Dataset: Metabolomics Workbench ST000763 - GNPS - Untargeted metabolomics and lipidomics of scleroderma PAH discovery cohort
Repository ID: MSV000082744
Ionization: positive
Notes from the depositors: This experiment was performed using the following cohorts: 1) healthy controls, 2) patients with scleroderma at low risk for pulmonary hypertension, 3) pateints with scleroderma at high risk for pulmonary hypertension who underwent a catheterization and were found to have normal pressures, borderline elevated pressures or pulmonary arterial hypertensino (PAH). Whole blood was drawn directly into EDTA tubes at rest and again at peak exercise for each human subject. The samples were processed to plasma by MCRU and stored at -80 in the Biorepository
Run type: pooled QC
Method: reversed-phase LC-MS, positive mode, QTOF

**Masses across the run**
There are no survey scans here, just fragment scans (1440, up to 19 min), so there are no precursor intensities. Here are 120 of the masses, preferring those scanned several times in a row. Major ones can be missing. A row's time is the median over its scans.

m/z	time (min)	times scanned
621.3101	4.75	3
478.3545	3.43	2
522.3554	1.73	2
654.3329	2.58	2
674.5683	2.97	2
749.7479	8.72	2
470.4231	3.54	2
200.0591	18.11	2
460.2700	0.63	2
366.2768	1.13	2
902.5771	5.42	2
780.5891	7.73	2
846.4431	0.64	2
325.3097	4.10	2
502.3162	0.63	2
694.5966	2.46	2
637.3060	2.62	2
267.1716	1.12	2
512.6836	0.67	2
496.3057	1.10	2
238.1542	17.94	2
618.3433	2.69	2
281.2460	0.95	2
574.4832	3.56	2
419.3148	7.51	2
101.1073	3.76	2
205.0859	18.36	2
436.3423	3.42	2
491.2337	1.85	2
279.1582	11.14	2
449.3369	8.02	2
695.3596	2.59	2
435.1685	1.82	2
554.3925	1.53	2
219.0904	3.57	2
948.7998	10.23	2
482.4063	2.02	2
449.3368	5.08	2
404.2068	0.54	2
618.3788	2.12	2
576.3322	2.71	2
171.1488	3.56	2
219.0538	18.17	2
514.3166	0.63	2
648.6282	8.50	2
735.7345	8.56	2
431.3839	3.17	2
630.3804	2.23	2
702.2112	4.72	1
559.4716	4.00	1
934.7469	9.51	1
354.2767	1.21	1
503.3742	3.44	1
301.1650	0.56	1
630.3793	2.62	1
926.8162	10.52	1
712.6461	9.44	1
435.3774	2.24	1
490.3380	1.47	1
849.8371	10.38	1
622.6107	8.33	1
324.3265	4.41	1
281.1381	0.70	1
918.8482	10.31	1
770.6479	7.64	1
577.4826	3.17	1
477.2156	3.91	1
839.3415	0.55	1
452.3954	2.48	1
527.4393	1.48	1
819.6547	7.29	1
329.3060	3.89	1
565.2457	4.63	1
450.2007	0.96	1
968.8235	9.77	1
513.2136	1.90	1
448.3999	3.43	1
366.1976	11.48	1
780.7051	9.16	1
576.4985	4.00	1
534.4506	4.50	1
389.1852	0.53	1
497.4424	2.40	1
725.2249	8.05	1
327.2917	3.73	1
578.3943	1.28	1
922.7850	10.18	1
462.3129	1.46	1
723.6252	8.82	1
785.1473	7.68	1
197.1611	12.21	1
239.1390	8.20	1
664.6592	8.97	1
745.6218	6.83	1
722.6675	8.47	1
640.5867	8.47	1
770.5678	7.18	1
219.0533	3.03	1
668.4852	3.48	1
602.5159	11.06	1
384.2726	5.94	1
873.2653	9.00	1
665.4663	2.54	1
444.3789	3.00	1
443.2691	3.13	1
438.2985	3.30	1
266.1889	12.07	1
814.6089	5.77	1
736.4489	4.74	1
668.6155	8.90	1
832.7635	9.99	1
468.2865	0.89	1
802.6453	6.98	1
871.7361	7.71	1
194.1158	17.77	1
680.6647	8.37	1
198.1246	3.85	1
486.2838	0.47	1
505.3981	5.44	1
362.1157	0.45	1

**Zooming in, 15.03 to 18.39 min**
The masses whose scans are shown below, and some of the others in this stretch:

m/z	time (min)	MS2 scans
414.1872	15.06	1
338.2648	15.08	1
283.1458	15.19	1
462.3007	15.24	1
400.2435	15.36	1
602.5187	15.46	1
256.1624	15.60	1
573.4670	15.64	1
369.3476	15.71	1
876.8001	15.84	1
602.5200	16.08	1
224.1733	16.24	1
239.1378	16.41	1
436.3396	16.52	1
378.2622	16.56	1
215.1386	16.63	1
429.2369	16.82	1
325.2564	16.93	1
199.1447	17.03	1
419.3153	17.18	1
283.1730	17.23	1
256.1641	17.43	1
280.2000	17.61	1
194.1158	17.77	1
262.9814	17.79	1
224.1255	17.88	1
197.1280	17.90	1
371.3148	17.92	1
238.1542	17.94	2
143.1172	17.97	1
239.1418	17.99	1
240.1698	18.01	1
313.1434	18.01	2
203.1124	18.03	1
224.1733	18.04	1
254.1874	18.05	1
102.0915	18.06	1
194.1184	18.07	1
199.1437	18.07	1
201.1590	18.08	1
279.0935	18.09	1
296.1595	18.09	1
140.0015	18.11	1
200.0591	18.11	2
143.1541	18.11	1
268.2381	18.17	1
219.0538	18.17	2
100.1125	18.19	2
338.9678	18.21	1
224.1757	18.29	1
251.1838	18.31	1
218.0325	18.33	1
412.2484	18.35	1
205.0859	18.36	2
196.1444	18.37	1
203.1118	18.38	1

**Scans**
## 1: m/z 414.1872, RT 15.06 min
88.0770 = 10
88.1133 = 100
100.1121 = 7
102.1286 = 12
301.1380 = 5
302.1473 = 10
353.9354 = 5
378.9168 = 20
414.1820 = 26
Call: Fragments with one fitting formula: 102.1286 C6H16N+, 100.1121 C6H14N+, 88.1133 C5H14N+, 88.0770 C4H10NO+. Candidate ion formulas, none certain: C16H33NO9P+, score 0.20.

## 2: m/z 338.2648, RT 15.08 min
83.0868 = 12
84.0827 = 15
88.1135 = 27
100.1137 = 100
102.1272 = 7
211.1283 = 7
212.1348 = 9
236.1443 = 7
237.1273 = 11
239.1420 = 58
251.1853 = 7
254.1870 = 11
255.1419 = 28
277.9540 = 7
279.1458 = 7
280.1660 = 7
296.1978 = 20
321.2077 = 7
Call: Fragments with one fitting formula: 102.1272 C6H16N+, 83.0868 C6H11+.

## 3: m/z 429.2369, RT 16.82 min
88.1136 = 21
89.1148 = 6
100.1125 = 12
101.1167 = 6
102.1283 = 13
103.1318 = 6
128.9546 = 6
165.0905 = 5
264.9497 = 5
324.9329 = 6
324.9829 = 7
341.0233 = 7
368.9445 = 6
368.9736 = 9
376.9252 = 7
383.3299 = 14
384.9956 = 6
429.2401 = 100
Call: Fragments with one fitting formula: 102.1283 C6H16N+, 100.1125 C6H14N+.

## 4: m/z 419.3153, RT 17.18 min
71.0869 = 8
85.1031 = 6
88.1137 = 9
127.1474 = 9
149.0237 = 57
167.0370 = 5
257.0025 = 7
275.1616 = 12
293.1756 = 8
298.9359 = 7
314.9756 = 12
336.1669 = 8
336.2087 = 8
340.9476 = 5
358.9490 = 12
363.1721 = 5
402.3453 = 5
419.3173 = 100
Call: Ion C26H43O4+, likely [M+H]+ of C26H42O4; structure open.

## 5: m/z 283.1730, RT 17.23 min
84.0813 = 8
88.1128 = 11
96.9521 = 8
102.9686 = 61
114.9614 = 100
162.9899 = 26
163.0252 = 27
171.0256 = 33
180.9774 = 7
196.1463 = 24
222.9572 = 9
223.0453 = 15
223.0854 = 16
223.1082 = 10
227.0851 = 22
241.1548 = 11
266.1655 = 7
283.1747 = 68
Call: Fragments with one fitting formula: 88.1128 C5H14N+, 84.0813 C5H10N+.

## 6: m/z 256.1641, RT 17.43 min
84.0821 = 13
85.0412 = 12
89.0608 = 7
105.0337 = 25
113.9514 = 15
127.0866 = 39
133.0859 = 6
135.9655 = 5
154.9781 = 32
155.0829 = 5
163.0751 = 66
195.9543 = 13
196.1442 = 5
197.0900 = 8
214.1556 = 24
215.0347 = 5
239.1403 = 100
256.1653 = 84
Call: Best ion formula, uncertain: C12H22N3O3+.
Fragment ions: 84.0821: C5H10N+; 105.0337: C7H5O+; 127.0866: C6H11N2O+; 155.0829: C7H11N2O2+; 163.0751: C10H11O2+; 196.1442: C10H18N3O+ (C2H4O2 lost); 214.1556: C10H20N3O2+ (C2H2O lost); 239.1403: C12H19N2O3+ (NH3 lost); 256.1653: C12H22N3O3+ (precursor)

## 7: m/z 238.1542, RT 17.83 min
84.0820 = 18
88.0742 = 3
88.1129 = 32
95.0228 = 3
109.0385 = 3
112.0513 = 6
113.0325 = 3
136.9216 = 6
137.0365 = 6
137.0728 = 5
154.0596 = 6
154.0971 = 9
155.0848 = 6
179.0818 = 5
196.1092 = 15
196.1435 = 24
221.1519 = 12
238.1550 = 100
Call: Best ion formula, uncertain: C12H20N3O2+. This ion alone may not settle the call.
Fragment ions: 84.0820: C5H10N+; 88.1129: C5H14N+; 112.0513: C4H6N3O+; 154.0971: C7H12N3O+ (C5H8O lost); 179.0818: C9H11N2O2+ (C3H9N lost); 196.1092: C9H14N3O2+ (C3H6 lost); 196.1435: C10H18N3O+ (C2H2O lost); 221.1519: C12H19N3O+•; 238.1550: C12H20N3O2+ (precursor)

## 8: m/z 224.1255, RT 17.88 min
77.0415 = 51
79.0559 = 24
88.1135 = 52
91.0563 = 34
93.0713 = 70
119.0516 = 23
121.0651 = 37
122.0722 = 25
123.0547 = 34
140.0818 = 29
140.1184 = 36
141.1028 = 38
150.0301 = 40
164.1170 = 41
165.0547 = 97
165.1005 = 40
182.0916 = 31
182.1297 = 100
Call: No confident match or formula.

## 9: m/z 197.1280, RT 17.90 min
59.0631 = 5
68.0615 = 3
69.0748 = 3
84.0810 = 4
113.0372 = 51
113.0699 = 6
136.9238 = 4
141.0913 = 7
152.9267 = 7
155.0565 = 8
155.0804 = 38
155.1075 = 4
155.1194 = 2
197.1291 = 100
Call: Best ion formula, uncertain: C10H17N2O2+. This scan alone may not settle the call.

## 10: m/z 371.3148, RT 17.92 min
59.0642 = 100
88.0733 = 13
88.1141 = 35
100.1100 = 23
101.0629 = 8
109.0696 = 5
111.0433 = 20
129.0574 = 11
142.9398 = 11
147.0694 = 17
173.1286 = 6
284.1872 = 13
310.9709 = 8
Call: Ion formula C22H43O4+; adduct and structure open. This scan alone may not settle the call.

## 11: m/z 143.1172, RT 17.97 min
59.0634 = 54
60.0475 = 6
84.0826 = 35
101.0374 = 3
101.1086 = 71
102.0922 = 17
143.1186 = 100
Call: Ion C7H15N2O+, likely [M+H]+ of C7H14N2O; structure open.
Fragment ions: 101.1086: C5H13N2+ (C2H2O lost); 102.0922: C5H12NO+ (C2H3N lost); 143.1186: C7H15N2O+ (precursor)

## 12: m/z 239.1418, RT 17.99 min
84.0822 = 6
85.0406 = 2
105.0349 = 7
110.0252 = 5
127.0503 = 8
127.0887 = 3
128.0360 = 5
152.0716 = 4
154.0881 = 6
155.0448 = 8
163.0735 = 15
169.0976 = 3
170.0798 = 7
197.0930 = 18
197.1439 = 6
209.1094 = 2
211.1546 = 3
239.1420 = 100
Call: Fragments with one fitting formula: 152.0716 C8H10NO2+, 85.0406 C3H5N2O+.

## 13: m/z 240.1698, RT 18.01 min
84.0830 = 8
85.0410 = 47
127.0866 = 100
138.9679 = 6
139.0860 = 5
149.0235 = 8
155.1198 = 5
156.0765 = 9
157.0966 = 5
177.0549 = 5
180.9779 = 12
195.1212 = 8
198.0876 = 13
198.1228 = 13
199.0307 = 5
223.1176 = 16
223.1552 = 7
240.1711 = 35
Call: Precursor loses C3H6 to 198.1228. Fragments with one fitting formula: 156.0765 C6H10N3O2+. Candidate ion formulas, none certain: C12H22N3O2+, score 0.20.

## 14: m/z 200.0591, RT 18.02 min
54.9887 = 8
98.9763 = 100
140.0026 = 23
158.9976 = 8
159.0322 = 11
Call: Probably not a sample metabolite as such: calcium adduct ion, CaC7H14NO3+.

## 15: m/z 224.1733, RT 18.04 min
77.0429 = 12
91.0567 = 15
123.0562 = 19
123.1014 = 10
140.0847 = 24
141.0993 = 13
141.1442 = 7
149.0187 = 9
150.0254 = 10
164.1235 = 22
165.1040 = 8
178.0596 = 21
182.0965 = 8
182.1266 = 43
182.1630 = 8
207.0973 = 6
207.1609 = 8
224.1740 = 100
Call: Precursor loses C2H2O to 182.1630, C3H6 to 182.1266.

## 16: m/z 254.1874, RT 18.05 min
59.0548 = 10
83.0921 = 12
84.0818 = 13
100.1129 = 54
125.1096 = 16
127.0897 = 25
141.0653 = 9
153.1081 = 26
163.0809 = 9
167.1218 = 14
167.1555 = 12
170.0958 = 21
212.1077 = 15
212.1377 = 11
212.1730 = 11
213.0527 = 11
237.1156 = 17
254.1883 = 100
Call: Fragments with one fitting formula: 167.1555 C10H19N2+, 100.1129 C6H14N+, 84.0818 C5H10N+. Possible markers: 84.0818 (lysine or pipecolate immonium).

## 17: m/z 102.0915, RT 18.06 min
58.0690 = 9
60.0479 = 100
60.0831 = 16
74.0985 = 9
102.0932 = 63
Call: Best ion formula, uncertain: C5H12NO+.

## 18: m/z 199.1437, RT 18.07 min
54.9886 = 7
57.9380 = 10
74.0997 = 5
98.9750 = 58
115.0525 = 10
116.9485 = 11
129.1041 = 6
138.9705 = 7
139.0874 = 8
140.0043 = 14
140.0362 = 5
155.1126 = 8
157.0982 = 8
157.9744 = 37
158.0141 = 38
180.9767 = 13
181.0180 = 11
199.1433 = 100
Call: Precursor loses C3H6 to 157.0982. Fragments with one fitting formula: 139.0874 C7H11N2O+.

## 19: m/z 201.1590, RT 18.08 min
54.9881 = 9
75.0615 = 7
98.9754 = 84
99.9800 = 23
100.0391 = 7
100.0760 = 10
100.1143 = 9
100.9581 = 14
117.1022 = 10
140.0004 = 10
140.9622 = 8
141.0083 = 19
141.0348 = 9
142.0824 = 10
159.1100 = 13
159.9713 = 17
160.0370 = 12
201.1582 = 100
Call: Fragments with one fitting formula: 117.1022 C5H13N2O+, 100.0391 C4H6NO2+.

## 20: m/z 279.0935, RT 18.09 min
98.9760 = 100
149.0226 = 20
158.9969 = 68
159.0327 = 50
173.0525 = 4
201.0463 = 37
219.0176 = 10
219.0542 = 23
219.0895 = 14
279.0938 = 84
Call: Ion formula C18H16OP+; adduct and structure open. Some main peaks are unassigned, so the spectrum may be mixed.

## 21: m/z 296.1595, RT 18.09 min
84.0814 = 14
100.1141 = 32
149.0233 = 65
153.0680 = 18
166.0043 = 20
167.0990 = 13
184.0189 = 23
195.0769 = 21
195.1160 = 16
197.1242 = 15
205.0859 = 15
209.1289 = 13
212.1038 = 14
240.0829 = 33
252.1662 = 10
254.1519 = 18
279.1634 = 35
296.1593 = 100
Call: Best ion formula, uncertain: C14H22N3O4+. This spectrum alone may not be enough to confirm it.

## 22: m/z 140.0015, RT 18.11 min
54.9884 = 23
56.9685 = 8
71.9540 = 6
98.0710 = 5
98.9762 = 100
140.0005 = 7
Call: Likely inorganic or metal-containing ion.

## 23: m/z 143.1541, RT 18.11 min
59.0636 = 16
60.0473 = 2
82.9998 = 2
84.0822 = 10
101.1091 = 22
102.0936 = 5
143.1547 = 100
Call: Best ion formula, uncertain: C8H19N2+. This spectrum alone may not be enough to confirm it.

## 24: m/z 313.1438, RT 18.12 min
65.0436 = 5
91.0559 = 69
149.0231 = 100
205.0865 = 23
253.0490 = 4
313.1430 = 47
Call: [M+H]+ of C19H20O4; probably Benzyl butyl phthalate, CCCCOC(=O)c1ccccc1C(=O)OCc1ccccc1 or a near isomer. Class: Benzene and substituted derivatives. This scan alone may not settle the call.
Fragment ions: 149.0231: C8H5O3+; 205.0865: C12H13O3+; 313.1430: C19H21O4+ (precursor)

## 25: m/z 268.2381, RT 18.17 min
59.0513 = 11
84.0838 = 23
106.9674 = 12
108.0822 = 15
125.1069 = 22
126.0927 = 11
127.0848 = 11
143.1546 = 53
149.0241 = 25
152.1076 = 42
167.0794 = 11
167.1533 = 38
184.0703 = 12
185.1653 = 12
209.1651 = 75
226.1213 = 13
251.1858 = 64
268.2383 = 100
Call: Precursor loses C3H9N to 209.1651. Fragments with one fitting formula: 143.1546 C8H19N2+, 126.0927 C7H12NO+, 108.0822 C7H10N+.

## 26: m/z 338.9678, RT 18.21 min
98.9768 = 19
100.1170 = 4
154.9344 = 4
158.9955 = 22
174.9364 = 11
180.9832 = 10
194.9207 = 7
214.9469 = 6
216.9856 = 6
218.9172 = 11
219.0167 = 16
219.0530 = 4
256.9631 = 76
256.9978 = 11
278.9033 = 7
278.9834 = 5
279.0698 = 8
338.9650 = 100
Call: Likely inorganic or metal-containing ion. This scan alone may not settle the call.

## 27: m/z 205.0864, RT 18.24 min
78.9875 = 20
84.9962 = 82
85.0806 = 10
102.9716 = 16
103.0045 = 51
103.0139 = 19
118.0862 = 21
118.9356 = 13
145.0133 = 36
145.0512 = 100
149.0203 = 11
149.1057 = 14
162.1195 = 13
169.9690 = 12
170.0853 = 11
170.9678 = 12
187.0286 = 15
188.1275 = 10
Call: Probably not a sample metabolite as such: calcium adduct ion, CaC6H17N2O3+. This scan alone may not settle the call.

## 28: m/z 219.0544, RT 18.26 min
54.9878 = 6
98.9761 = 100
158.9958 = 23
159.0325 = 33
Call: Likely metal adduct ion.

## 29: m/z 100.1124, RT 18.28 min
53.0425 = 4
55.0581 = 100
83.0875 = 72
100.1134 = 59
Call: Ion formula C6H14N+; adduct and structure open.

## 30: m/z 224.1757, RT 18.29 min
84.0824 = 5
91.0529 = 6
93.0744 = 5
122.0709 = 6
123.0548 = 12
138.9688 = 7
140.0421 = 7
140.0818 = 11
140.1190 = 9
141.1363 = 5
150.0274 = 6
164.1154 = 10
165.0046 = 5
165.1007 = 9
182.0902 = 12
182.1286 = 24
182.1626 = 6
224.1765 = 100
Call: Precursor loses C3H6 to 182.1286.

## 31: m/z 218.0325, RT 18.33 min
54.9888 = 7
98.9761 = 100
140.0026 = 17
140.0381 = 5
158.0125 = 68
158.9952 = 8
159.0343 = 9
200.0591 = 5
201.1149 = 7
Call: Probably not a sample metabolite as such: calcium adduct ion, CaC6H12NO5+.

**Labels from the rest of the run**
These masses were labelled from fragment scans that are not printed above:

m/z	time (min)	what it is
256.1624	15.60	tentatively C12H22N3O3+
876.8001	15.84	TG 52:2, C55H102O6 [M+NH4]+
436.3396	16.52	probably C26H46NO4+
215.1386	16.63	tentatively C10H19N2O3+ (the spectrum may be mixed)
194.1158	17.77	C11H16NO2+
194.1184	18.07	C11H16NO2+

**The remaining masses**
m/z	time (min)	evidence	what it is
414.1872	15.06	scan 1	unknown
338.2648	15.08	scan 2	unknown
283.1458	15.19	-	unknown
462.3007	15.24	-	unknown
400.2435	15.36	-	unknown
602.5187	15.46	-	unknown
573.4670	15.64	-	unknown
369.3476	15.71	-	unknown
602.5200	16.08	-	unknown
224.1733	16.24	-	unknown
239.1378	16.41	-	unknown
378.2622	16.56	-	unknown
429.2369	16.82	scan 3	unknown
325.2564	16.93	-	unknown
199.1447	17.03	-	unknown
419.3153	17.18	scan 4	probably C26H42O4 [M+H]+
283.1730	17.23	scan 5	unknown
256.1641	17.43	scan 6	tentatively C12H22N3O3+
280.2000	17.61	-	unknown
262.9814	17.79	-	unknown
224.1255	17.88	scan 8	unknown
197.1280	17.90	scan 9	tentatively C10H17N2O2+
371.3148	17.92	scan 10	probably C22H43O4+
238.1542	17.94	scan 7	tentatively C12H20N3O2+
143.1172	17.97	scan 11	probably C7H14N2O [M+H]+
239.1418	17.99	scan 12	unknown
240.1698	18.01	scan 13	unknown
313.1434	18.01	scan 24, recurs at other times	likely Benzyl butyl phthalate or an isomer, C19H20O4 [M+H]+, usually a lab contaminant (perhaps background, or a peak's tail)
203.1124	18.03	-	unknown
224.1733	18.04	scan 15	unknown
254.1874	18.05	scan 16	unknown
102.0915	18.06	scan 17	tentatively C5H12NO+
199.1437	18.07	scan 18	unknown
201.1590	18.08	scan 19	unknown
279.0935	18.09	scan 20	probably C18H16OP+ (the spectrum may be mixed)
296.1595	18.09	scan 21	tentatively C14H22N3O4+
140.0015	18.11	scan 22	probably an inorganic or metal-containing ion
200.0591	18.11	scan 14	probably a calcium adduct ion
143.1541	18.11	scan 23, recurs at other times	tentatively C8H19N2+ (perhaps background, or a peak's tail)
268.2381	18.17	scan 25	unknown
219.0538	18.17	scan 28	probably a metal adduct ion
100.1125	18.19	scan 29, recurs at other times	probably C6H14N+ (perhaps background, or a peak's tail)
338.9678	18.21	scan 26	probably an inorganic or metal-containing ion
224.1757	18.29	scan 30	unknown
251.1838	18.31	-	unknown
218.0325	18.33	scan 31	probably a calcium adduct ion
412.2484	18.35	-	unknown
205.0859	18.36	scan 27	probably a calcium adduct ion
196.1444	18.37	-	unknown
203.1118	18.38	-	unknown